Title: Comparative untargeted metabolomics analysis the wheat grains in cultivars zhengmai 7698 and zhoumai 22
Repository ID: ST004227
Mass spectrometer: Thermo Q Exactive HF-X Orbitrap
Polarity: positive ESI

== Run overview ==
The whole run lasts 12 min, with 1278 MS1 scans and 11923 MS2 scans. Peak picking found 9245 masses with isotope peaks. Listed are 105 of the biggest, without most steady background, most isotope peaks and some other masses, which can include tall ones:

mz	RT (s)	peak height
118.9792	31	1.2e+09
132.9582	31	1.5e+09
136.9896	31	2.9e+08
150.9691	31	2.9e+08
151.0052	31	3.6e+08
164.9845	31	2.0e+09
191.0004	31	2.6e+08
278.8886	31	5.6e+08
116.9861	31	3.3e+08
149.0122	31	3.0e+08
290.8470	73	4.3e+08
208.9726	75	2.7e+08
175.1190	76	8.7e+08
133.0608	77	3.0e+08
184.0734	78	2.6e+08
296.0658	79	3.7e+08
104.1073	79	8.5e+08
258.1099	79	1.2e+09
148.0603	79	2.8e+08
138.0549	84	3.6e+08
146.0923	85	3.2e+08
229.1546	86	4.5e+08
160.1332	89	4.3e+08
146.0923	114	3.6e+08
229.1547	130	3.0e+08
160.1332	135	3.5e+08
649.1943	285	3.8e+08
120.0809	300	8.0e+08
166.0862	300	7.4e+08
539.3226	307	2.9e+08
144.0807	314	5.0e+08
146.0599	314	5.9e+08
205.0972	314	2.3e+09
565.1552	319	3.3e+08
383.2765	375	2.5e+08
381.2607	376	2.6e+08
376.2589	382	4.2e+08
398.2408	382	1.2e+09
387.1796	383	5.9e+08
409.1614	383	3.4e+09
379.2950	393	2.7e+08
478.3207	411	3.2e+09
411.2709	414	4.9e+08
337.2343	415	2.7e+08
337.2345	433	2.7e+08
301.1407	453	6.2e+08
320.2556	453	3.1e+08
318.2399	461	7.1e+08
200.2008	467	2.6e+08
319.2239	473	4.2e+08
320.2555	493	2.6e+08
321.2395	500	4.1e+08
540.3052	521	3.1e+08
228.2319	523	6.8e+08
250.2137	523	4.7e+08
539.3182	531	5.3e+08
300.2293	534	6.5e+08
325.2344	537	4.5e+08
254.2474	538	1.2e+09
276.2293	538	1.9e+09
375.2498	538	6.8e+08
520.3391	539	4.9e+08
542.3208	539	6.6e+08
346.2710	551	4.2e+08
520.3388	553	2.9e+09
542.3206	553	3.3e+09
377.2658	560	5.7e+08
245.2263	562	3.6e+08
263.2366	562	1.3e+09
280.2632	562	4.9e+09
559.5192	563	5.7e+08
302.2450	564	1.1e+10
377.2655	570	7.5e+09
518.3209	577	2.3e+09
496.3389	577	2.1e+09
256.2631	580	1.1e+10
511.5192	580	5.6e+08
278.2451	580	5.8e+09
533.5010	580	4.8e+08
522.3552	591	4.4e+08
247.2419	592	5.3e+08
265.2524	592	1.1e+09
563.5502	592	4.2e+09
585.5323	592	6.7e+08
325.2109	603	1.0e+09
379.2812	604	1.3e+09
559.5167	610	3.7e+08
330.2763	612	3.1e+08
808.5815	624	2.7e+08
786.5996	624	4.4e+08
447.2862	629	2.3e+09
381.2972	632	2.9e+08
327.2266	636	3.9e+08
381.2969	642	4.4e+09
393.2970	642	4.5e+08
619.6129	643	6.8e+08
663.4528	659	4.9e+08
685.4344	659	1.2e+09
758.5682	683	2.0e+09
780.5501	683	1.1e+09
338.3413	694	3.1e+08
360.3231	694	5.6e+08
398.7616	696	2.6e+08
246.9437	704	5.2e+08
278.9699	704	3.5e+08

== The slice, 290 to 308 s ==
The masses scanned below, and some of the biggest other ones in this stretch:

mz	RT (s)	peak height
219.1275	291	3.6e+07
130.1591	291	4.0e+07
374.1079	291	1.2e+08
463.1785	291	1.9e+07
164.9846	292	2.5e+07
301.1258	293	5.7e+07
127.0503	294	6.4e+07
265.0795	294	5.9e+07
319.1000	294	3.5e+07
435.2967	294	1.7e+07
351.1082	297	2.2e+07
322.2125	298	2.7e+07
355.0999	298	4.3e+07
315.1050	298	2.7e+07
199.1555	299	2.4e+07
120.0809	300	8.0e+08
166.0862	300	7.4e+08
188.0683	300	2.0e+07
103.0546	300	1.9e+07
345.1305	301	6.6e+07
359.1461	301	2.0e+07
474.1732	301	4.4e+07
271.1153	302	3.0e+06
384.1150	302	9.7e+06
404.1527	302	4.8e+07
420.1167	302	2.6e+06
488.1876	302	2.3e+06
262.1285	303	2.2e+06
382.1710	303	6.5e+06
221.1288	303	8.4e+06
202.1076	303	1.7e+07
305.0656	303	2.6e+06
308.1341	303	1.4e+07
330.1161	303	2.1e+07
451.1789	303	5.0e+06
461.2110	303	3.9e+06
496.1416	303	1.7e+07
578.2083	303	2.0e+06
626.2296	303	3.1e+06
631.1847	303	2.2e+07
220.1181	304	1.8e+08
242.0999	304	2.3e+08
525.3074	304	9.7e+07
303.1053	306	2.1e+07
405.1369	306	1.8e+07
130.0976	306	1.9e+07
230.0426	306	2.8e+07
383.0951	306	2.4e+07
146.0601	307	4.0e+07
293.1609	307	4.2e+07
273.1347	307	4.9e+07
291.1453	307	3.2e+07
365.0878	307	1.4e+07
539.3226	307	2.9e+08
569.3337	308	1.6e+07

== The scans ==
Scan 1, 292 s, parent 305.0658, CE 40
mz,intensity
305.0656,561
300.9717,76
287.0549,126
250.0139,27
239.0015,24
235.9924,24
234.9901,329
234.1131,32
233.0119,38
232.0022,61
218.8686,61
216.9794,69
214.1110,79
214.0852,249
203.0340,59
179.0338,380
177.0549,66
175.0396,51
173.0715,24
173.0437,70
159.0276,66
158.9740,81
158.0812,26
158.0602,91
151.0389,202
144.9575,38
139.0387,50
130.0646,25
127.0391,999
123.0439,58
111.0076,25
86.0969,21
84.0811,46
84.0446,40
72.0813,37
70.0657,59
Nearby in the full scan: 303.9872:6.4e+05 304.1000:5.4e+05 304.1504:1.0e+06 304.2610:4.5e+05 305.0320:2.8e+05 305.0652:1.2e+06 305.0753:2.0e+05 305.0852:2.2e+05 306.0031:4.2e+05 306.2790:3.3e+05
C15H13O7+; most likely C15H12O7 as [M+H]+. No structure assigned.
Possible structures for C15H12O7 [M+H]+ (probability): 7% O=C1c2c(O)cc(O)cc2OC(c2c(O)cccc2O)C1O | 6% OC1=Cc2c(O)cc(O)cc2OC1(O)c1ccc(O)c(O)c1 | 4% Oc1cc(O)c2c(c1)OC1c3c(O)cc(O)cc3OC2C1O (in silico) | 3% O=C1c2c(O)cc(O)cc2OCC1c1c(O)cc(O)cc1O (in silico) | 80% something else
Peak formulas, by exact mass: 123.0439 C7H7O2+ | 127.0391 C6H7O3+ | 139.0387 C7H7O3+ | 151.0389 C8H7O3+ | 175.0396 C10H7O3+ | 177.0549 C10H9O3+ | 179.0338 C9H7O4+ | 203.0340 C11H7O4+ | 287.0549 C15H11O6+ | 305.0656 precursor

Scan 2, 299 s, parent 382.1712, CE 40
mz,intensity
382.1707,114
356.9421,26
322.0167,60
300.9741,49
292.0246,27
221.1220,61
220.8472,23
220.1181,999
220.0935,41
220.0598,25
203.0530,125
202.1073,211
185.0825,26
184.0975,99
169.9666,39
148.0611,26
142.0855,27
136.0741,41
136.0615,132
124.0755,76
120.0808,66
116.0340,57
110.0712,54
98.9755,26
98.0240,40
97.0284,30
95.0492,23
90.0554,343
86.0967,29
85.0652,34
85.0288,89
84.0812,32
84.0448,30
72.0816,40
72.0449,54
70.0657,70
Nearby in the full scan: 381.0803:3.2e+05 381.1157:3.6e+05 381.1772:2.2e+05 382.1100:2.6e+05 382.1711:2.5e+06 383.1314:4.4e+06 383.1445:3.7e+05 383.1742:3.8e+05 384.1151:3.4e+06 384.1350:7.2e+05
[M+H]+ of C15H27NO10; a weak lead is CC(C)(COC1OC(CO)C(O)C(O)C1O)C(O)C(=O)NCCC(=O)O or something close to it. Class: Fatty Acyls.
Possible structures for C15H27NO10 [M+H]+ (probability): 10% CC(C)(COC1OC(CO)C(O)C(O)C1O)C(O)C(=O)NCCC(=O)O | 90% something else
Peak formulas, by exact mass: 70.0657 C4H8N+ | 72.0449 C3H6NO+ | 85.0288 C4H5O2+ | 90.0554 C3H8NO2+ | 116.0340 C4H6NO3+ | 120.0808 C8H10N+ | 124.0755 C7H10NO+ | 136.0615 C4H10NO4+ | 184.0975 C9H14NO3+ | 202.1073 C9H16NO4+ | 220.1181 C9H18NO5+ | 382.1707 precursor

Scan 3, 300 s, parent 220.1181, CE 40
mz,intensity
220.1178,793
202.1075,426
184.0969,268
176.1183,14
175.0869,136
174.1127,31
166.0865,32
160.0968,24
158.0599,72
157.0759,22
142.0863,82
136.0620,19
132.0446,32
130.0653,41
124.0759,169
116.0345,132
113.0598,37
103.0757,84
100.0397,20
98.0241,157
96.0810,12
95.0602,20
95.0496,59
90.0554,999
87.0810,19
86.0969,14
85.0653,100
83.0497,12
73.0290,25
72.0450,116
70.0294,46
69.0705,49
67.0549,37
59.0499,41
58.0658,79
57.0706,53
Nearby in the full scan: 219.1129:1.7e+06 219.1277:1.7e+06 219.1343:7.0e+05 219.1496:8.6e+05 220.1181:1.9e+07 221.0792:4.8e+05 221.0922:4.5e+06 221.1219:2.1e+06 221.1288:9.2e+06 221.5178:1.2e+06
pantothenic acid, C9H17NO5, [M+H]+, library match (level 2). SMILES CC(C)(CO)C(O)C(=O)NCCC(=O)O.
Peak formulas, by exact mass: 57.0706 C4H9+ | 59.0499 C3H7O+ | 67.0549 C5H7+ | 69.0705 C5H9+ | 70.0294 C3H4NO+ | 72.0450 C3H6NO+ | 73.0290 C3H5O2+ | 85.0653 C5H9O+ | 86.0969 C5H12N+ | 87.0810 C5H11O+ | 90.0554 C3H8NO2+ | 95.0496 C6H7O+ | 98.0241 C4H4NO2+ | 100.0397 C4H6NO2+ | 103.0757 C5H11O2+ from *C(O)C(C)(C)CO | 113.0598 C6H9O2+ | 116.0345 C4H6NO3+ from *C(=O)NCCC(=O)O | 124.0759 C7H10NO+ | 142.0863 C7H12NO2+ | 160.0968 C7H14NO3+ from *CNC(=O)C(O)C(C)(C)CO | 166.0865 C9H12NO2+ | 174.1127 C8H16NO3+ | 184.0969 C9H14NO3+ | 202.1075 C9H16NO4+ | 220.1178 precursor

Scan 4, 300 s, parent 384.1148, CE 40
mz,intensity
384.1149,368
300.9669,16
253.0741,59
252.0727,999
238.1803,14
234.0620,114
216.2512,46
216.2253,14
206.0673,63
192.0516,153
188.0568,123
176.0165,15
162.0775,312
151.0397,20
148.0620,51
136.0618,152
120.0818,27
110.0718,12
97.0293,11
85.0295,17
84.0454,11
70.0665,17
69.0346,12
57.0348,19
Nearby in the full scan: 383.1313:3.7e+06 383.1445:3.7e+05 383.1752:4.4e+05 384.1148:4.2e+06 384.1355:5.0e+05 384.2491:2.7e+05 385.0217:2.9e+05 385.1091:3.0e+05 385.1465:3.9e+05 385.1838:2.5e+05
Neutral formula C14H17N5O8 ([M+H]+); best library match S-N6-succinyladenosine, SMILES O=C(O)CC(Nc1ncnc2c1ncn2C1OC(CO)C(O)C1O)C(=O)O.
Peak formulas, by exact mass: 85.0295 C4H5O2+ | 97.0293 C5H5O2+ | 148.0620 C6H6N5+ | 252.0727 C9H10N5O4+ from *n1cnc2c(NC(CC(=O)O)C(=O)O)ncnc21 | 384.1149 precursor

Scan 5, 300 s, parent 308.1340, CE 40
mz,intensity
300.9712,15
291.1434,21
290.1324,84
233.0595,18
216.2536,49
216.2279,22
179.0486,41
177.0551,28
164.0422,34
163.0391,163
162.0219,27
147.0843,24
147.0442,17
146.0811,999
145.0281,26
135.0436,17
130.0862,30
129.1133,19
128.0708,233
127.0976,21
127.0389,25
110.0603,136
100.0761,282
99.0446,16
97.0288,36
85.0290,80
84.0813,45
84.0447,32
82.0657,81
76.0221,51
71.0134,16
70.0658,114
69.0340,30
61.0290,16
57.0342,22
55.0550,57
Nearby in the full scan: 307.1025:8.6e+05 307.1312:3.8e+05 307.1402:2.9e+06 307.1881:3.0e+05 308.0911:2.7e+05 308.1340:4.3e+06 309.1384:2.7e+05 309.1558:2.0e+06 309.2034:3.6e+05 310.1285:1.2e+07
C12H22NO8+; most likely C12H21NO8 as [M+H]+. No structure assigned.
Peak formulas, by exact mass: 55.0550 C4H7+ | 70.0658 C4H8N+ | 82.0657 C5H8N+ | 84.0813 C5H10N+ | 85.0290 C4H5O2+ | 100.0761 C5H10NO+ | 110.0603 C6H8NO+ | 128.0708 C6H10NO2+ | 146.0811 C6H12NO3+ | 163.0391 C9H7O3+

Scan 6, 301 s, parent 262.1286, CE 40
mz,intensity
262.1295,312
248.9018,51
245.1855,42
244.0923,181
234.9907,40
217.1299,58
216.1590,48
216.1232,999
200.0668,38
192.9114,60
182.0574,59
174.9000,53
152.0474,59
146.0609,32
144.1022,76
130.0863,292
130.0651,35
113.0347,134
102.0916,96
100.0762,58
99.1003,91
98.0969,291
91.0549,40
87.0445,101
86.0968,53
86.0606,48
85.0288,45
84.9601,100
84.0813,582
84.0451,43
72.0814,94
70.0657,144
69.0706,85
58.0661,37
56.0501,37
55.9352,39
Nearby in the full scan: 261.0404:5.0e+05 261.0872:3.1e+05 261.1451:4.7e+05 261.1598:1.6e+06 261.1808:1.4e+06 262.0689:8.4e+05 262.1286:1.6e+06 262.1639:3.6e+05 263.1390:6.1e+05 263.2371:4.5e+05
C11H20NO6+; most likely C11H19NO6 as [M+H]+. No structure assigned. Class: Carboxylic acids and derivatives.
Peak formulas, by exact mass: 69.0706 C5H9+ | 70.0657 C4H8N+ | 72.0814 C4H10N+ | 84.0451 C4H6NO+ | 84.0813 C5H10N+ | 85.0288 C4H5O2+ | 86.0606 C4H8NO+ | 86.0968 C5H12N+ | 87.0445 C4H7O2+ | 98.0969 C6H12N+ | 100.0762 C5H10NO+ | 102.0916 C5H12NO+ | 130.0863 C6H12NO2+ | 144.1022 C7H14NO2+ | 216.1232 C10H18NO4+ | 262.1295 precursor

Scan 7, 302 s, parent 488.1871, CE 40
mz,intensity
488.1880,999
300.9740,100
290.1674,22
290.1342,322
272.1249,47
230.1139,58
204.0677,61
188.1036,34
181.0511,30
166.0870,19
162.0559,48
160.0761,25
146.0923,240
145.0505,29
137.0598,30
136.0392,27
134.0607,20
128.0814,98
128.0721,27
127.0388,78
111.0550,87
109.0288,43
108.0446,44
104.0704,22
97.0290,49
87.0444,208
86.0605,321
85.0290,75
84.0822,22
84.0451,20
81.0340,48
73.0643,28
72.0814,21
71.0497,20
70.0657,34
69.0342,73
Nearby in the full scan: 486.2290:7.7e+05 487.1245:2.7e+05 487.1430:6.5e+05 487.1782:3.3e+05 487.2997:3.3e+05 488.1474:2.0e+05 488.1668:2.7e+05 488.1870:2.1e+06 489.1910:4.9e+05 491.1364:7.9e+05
C20H30N3O11+; most likely C20H29N3O11 as [M+H]+. No structure assigned.
Possible structures for C20H29N3O11 [M+H]+ (probability): 21% COc1cc(C(=O)O)cc(OC)c1OC1OC(COC(=O)CCCN=C(N)N)C(O)C(O)C1O (in silico) | 79% something else
Peak formulas, by exact mass: 69.0342 C4H5O+ | 70.0657 C4H8N+ | 71.0497 C4H7O+ | 72.0814 C4H10N+ | 73.0643 C4H9O+ | 81.0340 C5H5O+ | 84.0451 C4H6NO+ | 85.0290 C4H5O2+ | 86.0605 C4H8NO+ | 87.0444 C4H7O2+ | 97.0290 C5H5O2+ | 104.0704 C4H10NO2+ | 108.0446 C6H6NO+ | 109.0288 C6H5O2+ | 111.0550 C5H7N2O+ | 127.0388 C6H7O3+ | 128.0814 C5H10N3O+ | 134.0607 C8H8NO+ | 136.0392 C7H6NO2+ | 137.0598 C8H9O2+ | 145.0505 C6H9O4+ | 146.0923 C5H12N3O2+ | 160.0761 C10H10NO+ | 162.0559 C9H8NO2+ | 166.0870 C9H12NO2+ | 188.1036 C7H14N3O3+ | 230.1139 C9H16N3O4+ | 272.1249 C11H18N3O5+ | 290.1342 C11H20N3O6+ | 488.1880 precursor

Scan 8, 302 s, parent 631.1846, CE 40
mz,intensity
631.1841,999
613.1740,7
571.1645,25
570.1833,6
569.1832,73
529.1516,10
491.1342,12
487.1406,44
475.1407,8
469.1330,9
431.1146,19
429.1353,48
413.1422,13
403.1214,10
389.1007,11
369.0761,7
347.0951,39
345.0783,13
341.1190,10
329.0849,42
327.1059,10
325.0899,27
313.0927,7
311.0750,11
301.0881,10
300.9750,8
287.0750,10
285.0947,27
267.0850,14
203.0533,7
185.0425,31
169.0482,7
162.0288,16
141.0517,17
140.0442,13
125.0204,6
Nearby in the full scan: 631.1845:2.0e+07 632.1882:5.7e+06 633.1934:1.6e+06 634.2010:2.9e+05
C25H36NaO17+; most likely C25H36O17 as [M+Na]+. No structure assigned.
Peak formulas, by exact mass: 125.0204 C4H6NaO3+ | 141.0517 C5H10NaO3+ | 162.0288 C7H7NaO3+• | 169.0482 C6H10NaO4+ | 185.0425 C6H10NaO5+ | 203.0533 C6H12NaO6+ | 267.0850 C11H16NaO6+ | 285.0947 C11H18NaO7+ | 287.0750 C10H16NaO8+ | 301.0881 C20H13O3+ | 311.0750 C12H16NaO8+ | 313.0927 C14H17O8+ | 325.0899 C13H18NaO8+ | 327.1059 C13H20NaO8+ | 329.0849 C12H18NaO9+ | 341.1190 C23H17O3+ | 345.0783 C21H13O5+ | 347.0951 C12H20NaO10+ | 403.1214 C15H24NaO11+ | 413.1422 C17H26NaO10+ | 469.1330 C19H26NaO12+ | 529.1516 C21H30NaO14+ | 569.1832 C24H34NaO14+ | 571.1645 C23H32NaO15+ | 613.1740 C25H34NaO16+ | 631.1841 precursor

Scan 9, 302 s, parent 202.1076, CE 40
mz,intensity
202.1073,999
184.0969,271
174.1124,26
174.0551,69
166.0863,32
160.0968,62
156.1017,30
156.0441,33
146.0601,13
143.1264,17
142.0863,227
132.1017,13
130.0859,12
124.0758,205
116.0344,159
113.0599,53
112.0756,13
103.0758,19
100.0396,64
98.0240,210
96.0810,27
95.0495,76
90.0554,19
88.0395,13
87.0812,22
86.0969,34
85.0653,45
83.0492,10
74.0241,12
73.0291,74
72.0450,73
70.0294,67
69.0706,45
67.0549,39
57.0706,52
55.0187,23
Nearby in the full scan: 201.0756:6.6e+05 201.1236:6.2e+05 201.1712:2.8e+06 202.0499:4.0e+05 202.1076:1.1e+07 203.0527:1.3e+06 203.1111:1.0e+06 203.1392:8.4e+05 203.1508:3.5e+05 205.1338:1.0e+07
Elutes with scan 3, and the two masses fit one molecule, C9H17NO5, as [M+H]+ there and [M+H-H2O]+ here. So this ion is probably C9H16NO4+.
Peak formulas, by exact mass: 55.0187 C3H3O+ | 57.0706 C4H9+ | 67.0549 C5H7+ | 69.0706 C5H9+ | 70.0294 C3H4NO+ | 72.0450 C3H6NO+ | 73.0291 C3H5O2+ | 74.0241 C2H4NO2+ | 85.0653 C5H9O+ | 86.0969 C5H12N+ | 87.0812 C5H11O+ | 88.0395 C3H6NO2+ | 90.0554 C3H8NO2+ | 95.0495 C6H7O+ | 96.0810 C6H10N+ | 98.0240 C4H4NO2+ | 100.0396 C4H6NO2+ | 103.0758 C5H11O2+ | 112.0756 C6H10NO+ | 113.0599 C6H9O2+ | 116.0344 C4H6NO3+ | 124.0758 C7H10NO+ | 130.0859 C6H12NO2+ | 132.1017 C6H14NO2+ | 142.0863 C7H12NO2+ | 156.1017 C8H14NO2+ | 160.0968 C7H14NO3+ | 166.0863 C9H12NO2+ | 174.1124 C8H16NO3+ | 184.0969 C9H14NO3+ | 202.1073 precursor

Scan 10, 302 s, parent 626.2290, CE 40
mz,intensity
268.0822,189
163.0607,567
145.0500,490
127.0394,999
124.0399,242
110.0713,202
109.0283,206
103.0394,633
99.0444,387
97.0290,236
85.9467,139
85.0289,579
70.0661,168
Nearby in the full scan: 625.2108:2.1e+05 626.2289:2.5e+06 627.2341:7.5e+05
Appears at about the same time as scan 8, and together they fit one molecule, C25H36O17, as [M+Na]+ there and [M+NH4]+ here. That would make the ion C25H40NO17+.
Peak formulas, by exact mass: 85.0289 C4H5O2+ | 97.0290 C5H5O2+ | 99.0444 C5H7O2+ | 103.0394 C4H7O3+ | 109.0283 C6H5O2+ | 127.0394 C6H7O3+ | 145.0500 C6H9O4+ | 163.0607 C6H11O5+ | 268.0822 C12H14NO6+

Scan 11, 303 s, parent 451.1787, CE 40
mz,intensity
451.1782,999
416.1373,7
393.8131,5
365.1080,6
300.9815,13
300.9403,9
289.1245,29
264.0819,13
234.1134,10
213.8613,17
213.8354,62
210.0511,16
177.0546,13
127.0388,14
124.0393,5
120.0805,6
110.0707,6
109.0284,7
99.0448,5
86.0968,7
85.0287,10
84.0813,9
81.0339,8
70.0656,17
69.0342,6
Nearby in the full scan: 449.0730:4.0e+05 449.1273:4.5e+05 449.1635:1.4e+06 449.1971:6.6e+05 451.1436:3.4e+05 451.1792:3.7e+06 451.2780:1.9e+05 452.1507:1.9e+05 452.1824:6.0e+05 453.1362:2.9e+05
Fragments with one fitting formula: 120.0805 C8H10N+, 99.0448 C5H7O2+, 86.0968 C5H12N+, 85.0287 C4H5O2+, 84.0813 C5H10N+, 81.0339 C5H5O+, 70.0656 C4H8N+, 69.0342 C4H5O+. Often a marker: 84.0813 (lysine or pipecolate immonium), 70.0656 (proline immonium); isomers are possible.

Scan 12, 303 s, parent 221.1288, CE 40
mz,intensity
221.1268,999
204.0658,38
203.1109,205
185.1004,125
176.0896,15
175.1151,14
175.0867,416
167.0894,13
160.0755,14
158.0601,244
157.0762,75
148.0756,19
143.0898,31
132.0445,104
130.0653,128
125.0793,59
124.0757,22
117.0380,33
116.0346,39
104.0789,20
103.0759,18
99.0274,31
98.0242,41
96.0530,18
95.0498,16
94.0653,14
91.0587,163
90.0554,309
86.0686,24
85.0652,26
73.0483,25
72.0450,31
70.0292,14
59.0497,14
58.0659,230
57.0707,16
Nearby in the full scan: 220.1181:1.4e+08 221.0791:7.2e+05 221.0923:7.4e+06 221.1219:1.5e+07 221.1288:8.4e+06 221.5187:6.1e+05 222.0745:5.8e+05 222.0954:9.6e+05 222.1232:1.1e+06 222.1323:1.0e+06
Candidate ion formulas, none certain: C12H17N2O2+, score 0.67. If right, neutral C12H16N2O2, [M+H]+. If C12H17N2O2+: peaks explained: 175.0867 C10H11N2O+, 158.0601 C10H8NO+, 157.0762 C10H9N2+, 148.0756 C9H10NO+, 132.0445 C8H6NO+, 130.0653 C9H8N+, 124.0757 C7H10NO+, 103.0759 C5H11O2+, 98.0242 C4H4NO2+, 90.0554 C3H8NO2+, 85.0652 C5H9O+, 72.0450 C3H6NO+, 58.0659 C3H8N+. Precursor loses C2H6O to 175.0867, C3H9NO2 to 130.0653. The spectrum may be mixed.

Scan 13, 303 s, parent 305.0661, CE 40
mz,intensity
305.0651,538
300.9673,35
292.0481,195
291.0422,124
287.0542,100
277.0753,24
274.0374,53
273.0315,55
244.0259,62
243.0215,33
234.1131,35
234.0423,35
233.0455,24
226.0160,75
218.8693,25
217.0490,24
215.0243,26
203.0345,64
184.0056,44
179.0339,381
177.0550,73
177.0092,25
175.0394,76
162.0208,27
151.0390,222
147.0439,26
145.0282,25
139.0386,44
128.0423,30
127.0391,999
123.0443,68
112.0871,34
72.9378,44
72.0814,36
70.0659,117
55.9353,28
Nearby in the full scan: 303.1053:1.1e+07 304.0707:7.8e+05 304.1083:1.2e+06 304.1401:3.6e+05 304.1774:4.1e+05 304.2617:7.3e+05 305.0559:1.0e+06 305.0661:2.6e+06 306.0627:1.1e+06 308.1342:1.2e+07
Fragments with one fitting formula: 123.0443 C7H7O2+, 70.0659 C4H8N+.

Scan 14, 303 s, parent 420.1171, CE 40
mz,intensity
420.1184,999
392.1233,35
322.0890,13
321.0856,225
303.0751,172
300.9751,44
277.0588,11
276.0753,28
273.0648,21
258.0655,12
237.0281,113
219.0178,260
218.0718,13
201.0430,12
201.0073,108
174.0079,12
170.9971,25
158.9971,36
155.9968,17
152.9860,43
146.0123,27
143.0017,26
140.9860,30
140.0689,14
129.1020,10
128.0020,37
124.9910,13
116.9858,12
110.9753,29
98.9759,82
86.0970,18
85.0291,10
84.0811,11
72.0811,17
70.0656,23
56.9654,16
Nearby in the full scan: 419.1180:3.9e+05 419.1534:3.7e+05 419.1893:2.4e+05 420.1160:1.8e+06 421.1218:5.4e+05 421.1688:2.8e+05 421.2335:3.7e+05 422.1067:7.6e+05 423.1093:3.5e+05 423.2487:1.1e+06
Precursor loses CO to 392.1233. Fragments with one fitting formula: 86.0970 C5H12N+, 72.0811 C4H10N+, 70.0656 C4H8N+.

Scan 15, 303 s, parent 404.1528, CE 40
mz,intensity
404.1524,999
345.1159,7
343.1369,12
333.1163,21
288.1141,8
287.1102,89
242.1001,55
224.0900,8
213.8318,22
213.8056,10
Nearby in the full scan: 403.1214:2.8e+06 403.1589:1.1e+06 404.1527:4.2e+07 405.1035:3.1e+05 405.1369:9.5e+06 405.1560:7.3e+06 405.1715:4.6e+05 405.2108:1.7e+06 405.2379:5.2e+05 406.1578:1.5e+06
Appears at about the same time as scan 2, and the two masses fit one molecule, C15H27NO10, as [M+H]+ there and [M+Na]+ here. So this ion is probably C15H27NNaO10+.
Possible structures for C15H27NO10 [M+Na]+ (probability): 18% CC(C)(COC1OC(CO)C(O)C(O)C1O)C(O)C(=O)NCCC(=O)O | 82% something else
Peak formulas, by exact mass: 224.0900 C9H15NNaO4+ | 242.1001 C9H17NNaO5+ | 287.1102 C11H20NaO7+ | 333.1163 C12H22NaO9+ | 343.1369 C14H24NaO8+ | 345.1159 C13H22NaO9+ | 404.1524 precursor

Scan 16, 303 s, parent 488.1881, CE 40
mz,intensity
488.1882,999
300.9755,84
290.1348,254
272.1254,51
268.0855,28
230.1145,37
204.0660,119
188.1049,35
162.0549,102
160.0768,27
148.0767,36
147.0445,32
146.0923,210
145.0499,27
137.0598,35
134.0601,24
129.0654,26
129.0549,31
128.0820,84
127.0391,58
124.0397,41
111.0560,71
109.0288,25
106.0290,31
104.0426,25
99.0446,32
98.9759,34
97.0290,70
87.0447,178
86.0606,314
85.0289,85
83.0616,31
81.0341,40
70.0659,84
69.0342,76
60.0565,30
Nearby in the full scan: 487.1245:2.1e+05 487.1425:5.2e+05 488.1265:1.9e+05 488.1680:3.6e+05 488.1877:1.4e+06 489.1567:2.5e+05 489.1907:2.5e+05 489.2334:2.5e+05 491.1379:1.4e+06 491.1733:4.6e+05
C20H30N3O11+; most likely C20H29N3O11 as [M+H]+. No structure assigned.
Possible structures for C20H29N3O11 [M+H]+ (probability): 21% COc1cc(C(=O)O)cc(OC)c1OC1OC(COC(=O)CCCN=C(N)N)C(O)C(O)C1O (in silico) | 79% something else
Peak formulas, by exact mass: 69.0342 C4H5O+ | 70.0659 C4H8N+ | 81.0341 C5H5O+ | 85.0289 C4H5O2+ | 86.0606 C4H8NO+ | 87.0447 C4H7O2+ | 97.0290 C5H5O2+ | 99.0446 C5H7O2+ | 106.0290 C6H4NO+ | 109.0288 C6H5O2+ | 111.0560 C5H7N2O+ | 124.0397 C6H6NO2+ | 127.0391 C6H7O3+ | 128.0820 C5H10N3O+ | 129.0549 C6H9O3+ | 129.0654 C5H9N2O2+ | 134.0601 C8H8NO+ | 137.0598 C8H9O2+ | 145.0499 C6H9O4+ | 146.0923 C5H12N3O2+ | 147.0445 C9H7O2+ | 148.0767 C9H10NO+ | 160.0768 C10H10NO+ | 162.0549 C9H8NO2+ | 204.0660 C11H10NO3+ | 230.1145 C9H16N3O4+ | 272.1254 C11H18N3O5+ | 290.1348 C11H20N3O6+ | 488.1882 precursor

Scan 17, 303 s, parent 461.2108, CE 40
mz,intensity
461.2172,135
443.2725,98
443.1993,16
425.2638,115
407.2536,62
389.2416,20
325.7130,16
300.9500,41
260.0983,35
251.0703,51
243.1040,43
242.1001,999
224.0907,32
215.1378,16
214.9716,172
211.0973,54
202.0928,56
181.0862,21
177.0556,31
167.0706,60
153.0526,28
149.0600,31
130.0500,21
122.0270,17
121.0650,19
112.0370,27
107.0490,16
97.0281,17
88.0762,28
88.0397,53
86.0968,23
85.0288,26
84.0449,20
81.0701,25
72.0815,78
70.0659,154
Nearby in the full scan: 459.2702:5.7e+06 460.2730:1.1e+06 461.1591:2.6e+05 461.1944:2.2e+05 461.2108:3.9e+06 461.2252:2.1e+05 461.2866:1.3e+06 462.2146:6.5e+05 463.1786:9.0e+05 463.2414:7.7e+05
Comes out with scan 3, and the two masses fit one molecule, C9H17NO5, as [M+H]+ there and [2M+Na]+ here. Tentatively pantothenic acid, CC(C)(CO)C(O)C(=O)NCCC(=O)O (C9H17NO5, [2M+Na]+). Another ion of the same compound would help confirm this.
Peak formulas, by exact mass: 70.0659 C4H8N+ | 72.0815 C4H10N+ | 88.0397 C3H6NO2+ | 167.0706 C9H11O3+ | 211.0973 C11H15O4+ | 242.1001 C9H17NNaO5+ | 251.0703 C16H11O3+ | 461.2172 precursor

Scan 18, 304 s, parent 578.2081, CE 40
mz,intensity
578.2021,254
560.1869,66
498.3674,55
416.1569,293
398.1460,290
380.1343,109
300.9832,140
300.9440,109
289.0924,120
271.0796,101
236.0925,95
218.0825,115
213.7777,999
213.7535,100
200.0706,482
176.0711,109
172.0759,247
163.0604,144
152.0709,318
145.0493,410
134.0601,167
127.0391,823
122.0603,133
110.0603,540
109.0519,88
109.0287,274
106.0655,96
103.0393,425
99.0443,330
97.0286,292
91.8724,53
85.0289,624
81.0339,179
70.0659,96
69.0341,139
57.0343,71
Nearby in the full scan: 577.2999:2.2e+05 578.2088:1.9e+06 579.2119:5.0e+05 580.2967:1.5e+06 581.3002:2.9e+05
C24H36NO15+; most likely C24H35NO15 as [M+H]+. No structure assigned.
Peak formulas, by exact mass: 57.0343 C3H5O+ | 69.0341 C4H5O+ | 70.0659 C4H8N+ | 81.0339 C5H5O+ | 85.0289 C4H5O2+ | 97.0286 C5H5O2+ | 99.0443 C5H7O2+ | 103.0393 C4H7O3+ | 106.0655 C7H8N+ | 109.0287 C6H5O2+ | 110.0603 C6H8NO+ | 122.0603 C7H8NO+ | 127.0391 C6H7O3+ | 134.0601 C8H8NO+ | 145.0493 C6H9O4+ | 152.0709 C8H10NO2+ | 163.0604 C6H11O5+ | 172.0759 C11H10NO+ | 176.0711 C10H10NO2+ | 200.0706 C12H10NO2+ | 218.0825 C12H12NO3+ | 236.0925 C12H14NO4+ | 289.0924 C12H17O8+ | 380.1343 C18H22NO8+ | 398.1460 C18H24NO9+ | 416.1569 C18H26NO10+

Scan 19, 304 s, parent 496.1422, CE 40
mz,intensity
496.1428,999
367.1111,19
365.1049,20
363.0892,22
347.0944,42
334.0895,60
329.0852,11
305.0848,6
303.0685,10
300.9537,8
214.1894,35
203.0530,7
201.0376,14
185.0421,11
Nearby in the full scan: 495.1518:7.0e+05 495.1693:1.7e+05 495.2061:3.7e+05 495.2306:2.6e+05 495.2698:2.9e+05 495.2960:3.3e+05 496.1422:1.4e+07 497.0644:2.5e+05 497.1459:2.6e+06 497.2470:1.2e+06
C20H27NNaO12+; most likely C20H27NO12 as [M+Na]+. No structure assigned.
Peak formulas, by exact mass: 185.0421 C6H10NaO5+ | 201.0376 C6H10NaO6+ | 203.0530 C6H12NaO6+ | 303.0685 C10H16NaO9+ | 305.0848 C10H18NaO9+ | 329.0852 C12H18NaO9+ | 334.0895 C14H17NNaO7+ | 347.0944 C12H20NaO10+ | 363.0892 C12H20NaO11+ | 365.1049 C12H22NaO11+ | 496.1428 precursor

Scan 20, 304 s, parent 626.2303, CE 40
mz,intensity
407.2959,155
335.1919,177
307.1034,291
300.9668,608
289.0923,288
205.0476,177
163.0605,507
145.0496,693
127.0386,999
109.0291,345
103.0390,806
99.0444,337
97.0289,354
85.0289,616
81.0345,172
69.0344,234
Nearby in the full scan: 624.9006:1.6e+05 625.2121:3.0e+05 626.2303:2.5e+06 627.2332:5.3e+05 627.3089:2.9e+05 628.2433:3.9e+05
Appears at about the same time as scan 8, and the two masses fit one molecule, C25H36O17, as [M+Na]+ there and [M+NH4]+ here. That would make the ion C25H40NO17+.
Peak formulas, by exact mass: 69.0344 C4H5O+ | 81.0345 C5H5O+ | 85.0289 C4H5O2+ | 97.0289 C5H5O2+ | 99.0444 C5H7O2+ | 103.0390 C4H7O3+ | 109.0291 C6H5O2+ | 127.0386 C6H7O3+ | 145.0496 C6H9O4+ | 163.0605 C6H11O5+ | 289.0923 C12H17O8+ | 307.1034 C12H19O9+

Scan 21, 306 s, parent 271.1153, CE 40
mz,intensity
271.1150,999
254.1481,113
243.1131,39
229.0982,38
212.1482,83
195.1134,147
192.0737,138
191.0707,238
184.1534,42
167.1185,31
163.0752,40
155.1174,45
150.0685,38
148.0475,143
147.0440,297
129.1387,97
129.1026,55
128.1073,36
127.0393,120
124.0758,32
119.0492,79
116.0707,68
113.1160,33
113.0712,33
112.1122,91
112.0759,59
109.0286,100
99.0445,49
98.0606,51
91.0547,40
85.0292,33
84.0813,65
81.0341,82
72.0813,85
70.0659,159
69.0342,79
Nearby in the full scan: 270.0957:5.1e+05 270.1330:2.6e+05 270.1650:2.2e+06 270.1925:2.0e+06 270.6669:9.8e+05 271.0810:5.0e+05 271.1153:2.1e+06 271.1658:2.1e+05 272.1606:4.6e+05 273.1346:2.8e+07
Fragments with one fitting formula: 167.1185 C9H15N2O+, 129.1026 C6H13N2O+, 128.1073 C7H14NO+, 116.0707 C5H10NO2+, 113.0712 C5H9N2O+, 112.1122 C7H14N+, 112.0759 C6H10NO+, 99.0445 C5H7O2+, 98.0606 C5H8NO+, 91.0547 C7H7+, 85.0292 C4H5O2+, 84.0813 C5H10N+, 81.0341 C5H5O+, 72.0813 C4H10N+, 70.0659 C4H8N+, 69.0342 C4H5O+. Often a marker: 84.0813 (lysine or pipecolate immonium), 70.0659 (proline immonium); isomers are possible. The spectrum may be mixed.

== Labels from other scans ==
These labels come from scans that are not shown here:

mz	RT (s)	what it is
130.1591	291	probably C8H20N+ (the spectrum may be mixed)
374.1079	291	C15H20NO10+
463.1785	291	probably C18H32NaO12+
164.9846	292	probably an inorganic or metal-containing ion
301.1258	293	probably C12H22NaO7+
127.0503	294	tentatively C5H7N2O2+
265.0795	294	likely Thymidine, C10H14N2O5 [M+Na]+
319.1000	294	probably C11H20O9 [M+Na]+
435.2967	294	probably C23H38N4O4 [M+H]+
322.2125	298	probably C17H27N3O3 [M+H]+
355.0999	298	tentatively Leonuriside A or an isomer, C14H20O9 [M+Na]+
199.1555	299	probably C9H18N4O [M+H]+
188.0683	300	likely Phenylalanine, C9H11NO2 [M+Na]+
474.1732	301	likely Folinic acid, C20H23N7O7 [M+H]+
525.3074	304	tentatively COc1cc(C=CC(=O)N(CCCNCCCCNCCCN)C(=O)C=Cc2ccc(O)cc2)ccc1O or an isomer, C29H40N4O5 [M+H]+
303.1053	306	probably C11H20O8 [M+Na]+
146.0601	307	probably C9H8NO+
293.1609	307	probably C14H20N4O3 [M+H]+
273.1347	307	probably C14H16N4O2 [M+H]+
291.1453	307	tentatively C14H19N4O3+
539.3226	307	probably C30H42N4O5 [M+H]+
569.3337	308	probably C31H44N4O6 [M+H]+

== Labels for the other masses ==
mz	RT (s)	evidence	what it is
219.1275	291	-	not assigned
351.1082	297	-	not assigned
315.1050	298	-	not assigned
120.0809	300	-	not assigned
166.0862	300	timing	probably [M+H]+ of the molecule that gives 188.0683 (likely Phenylalanine)
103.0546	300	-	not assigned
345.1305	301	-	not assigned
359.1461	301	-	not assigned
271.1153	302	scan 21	not assigned
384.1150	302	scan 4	putatively S-N6-succinyladenosine, C14H17N5O8 [M+H]+
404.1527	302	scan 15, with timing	probably [M+Na]+ of the molecule that gives 382.1710 (C15H27NO10)
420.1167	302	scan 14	not assigned
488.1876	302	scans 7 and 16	probably C20H29N3O11 [M+H]+
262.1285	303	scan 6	probably C11H19NO6 [M+H]+
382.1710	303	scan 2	tentatively CC(C)(COC1OC(CO)C(O)C(O)C1O)C(O)C(=O)NCCC(=O)O or an isomer, C15H27NO10 [M+H]+
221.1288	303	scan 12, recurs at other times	not assigned (perhaps background, or a peak's tail)
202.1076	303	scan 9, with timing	probably [M+H-H2O]+ of the molecule that gives 220.1181 (putatively pantothenic acid)
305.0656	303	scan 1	probably C15H12O7 [M+H]+
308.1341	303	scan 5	probably C12H21NO8 [M+H]+
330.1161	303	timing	probably [M+Na]+ of the molecule that gives 308.1341 (C12H21NO8)
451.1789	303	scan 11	not assigned
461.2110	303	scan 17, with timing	probably [2M+Na]+ of the molecule that gives 220.1181 (putatively pantothenic acid)
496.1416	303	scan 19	probably C20H27NO12 [M+Na]+
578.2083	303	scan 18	probably C24H35NO15 [M+H]+
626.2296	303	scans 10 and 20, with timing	probably [M+NH4]+ of the molecule that gives 631.1847 (C25H36O17)
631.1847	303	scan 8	probably C25H36O17 [M+Na]+
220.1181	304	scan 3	putatively pantothenic acid, C9H17NO5 [M+H]+
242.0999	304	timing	probably [M+Na]+ of the molecule that gives 220.1181 (putatively pantothenic acid)
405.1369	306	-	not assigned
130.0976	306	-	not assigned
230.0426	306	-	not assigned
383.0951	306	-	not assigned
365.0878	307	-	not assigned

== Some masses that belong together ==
- At 300 s, 2 masses probably come from one molecule, likely Phenylalanine (C9H11NO2): 188.0683 [M+Na]+ and 166.0862 [M+H]+.
- At 303 s, 2 masses probably come from one molecule, tentatively CC(C)(COC1OC(CO)C(O)C(O)C1O)C(O)C(=O)NCCC(=O)O or an isomer (C15H27NO10): 382.1710 [M+H]+ and 404.1527 [M+Na]+.
- At 303 s, 2 masses probably come from one molecule, C25H36O17: 631.1847 [M+Na]+ and 626.2296 [M+NH4]+.
- At 303 s, 2 masses probably come from one molecule, C12H21NO8: 308.1341 [M+H]+ and 330.1161 [M+Na]+.
- At 304 s, 4 masses probably come from one molecule, putatively pantothenic acid (C9H17NO5): 220.1181 [M+H]+, 242.0999 [M+Na]+, 202.1076 [M+H-H2O]+ and 461.2110 [2M+Na]+.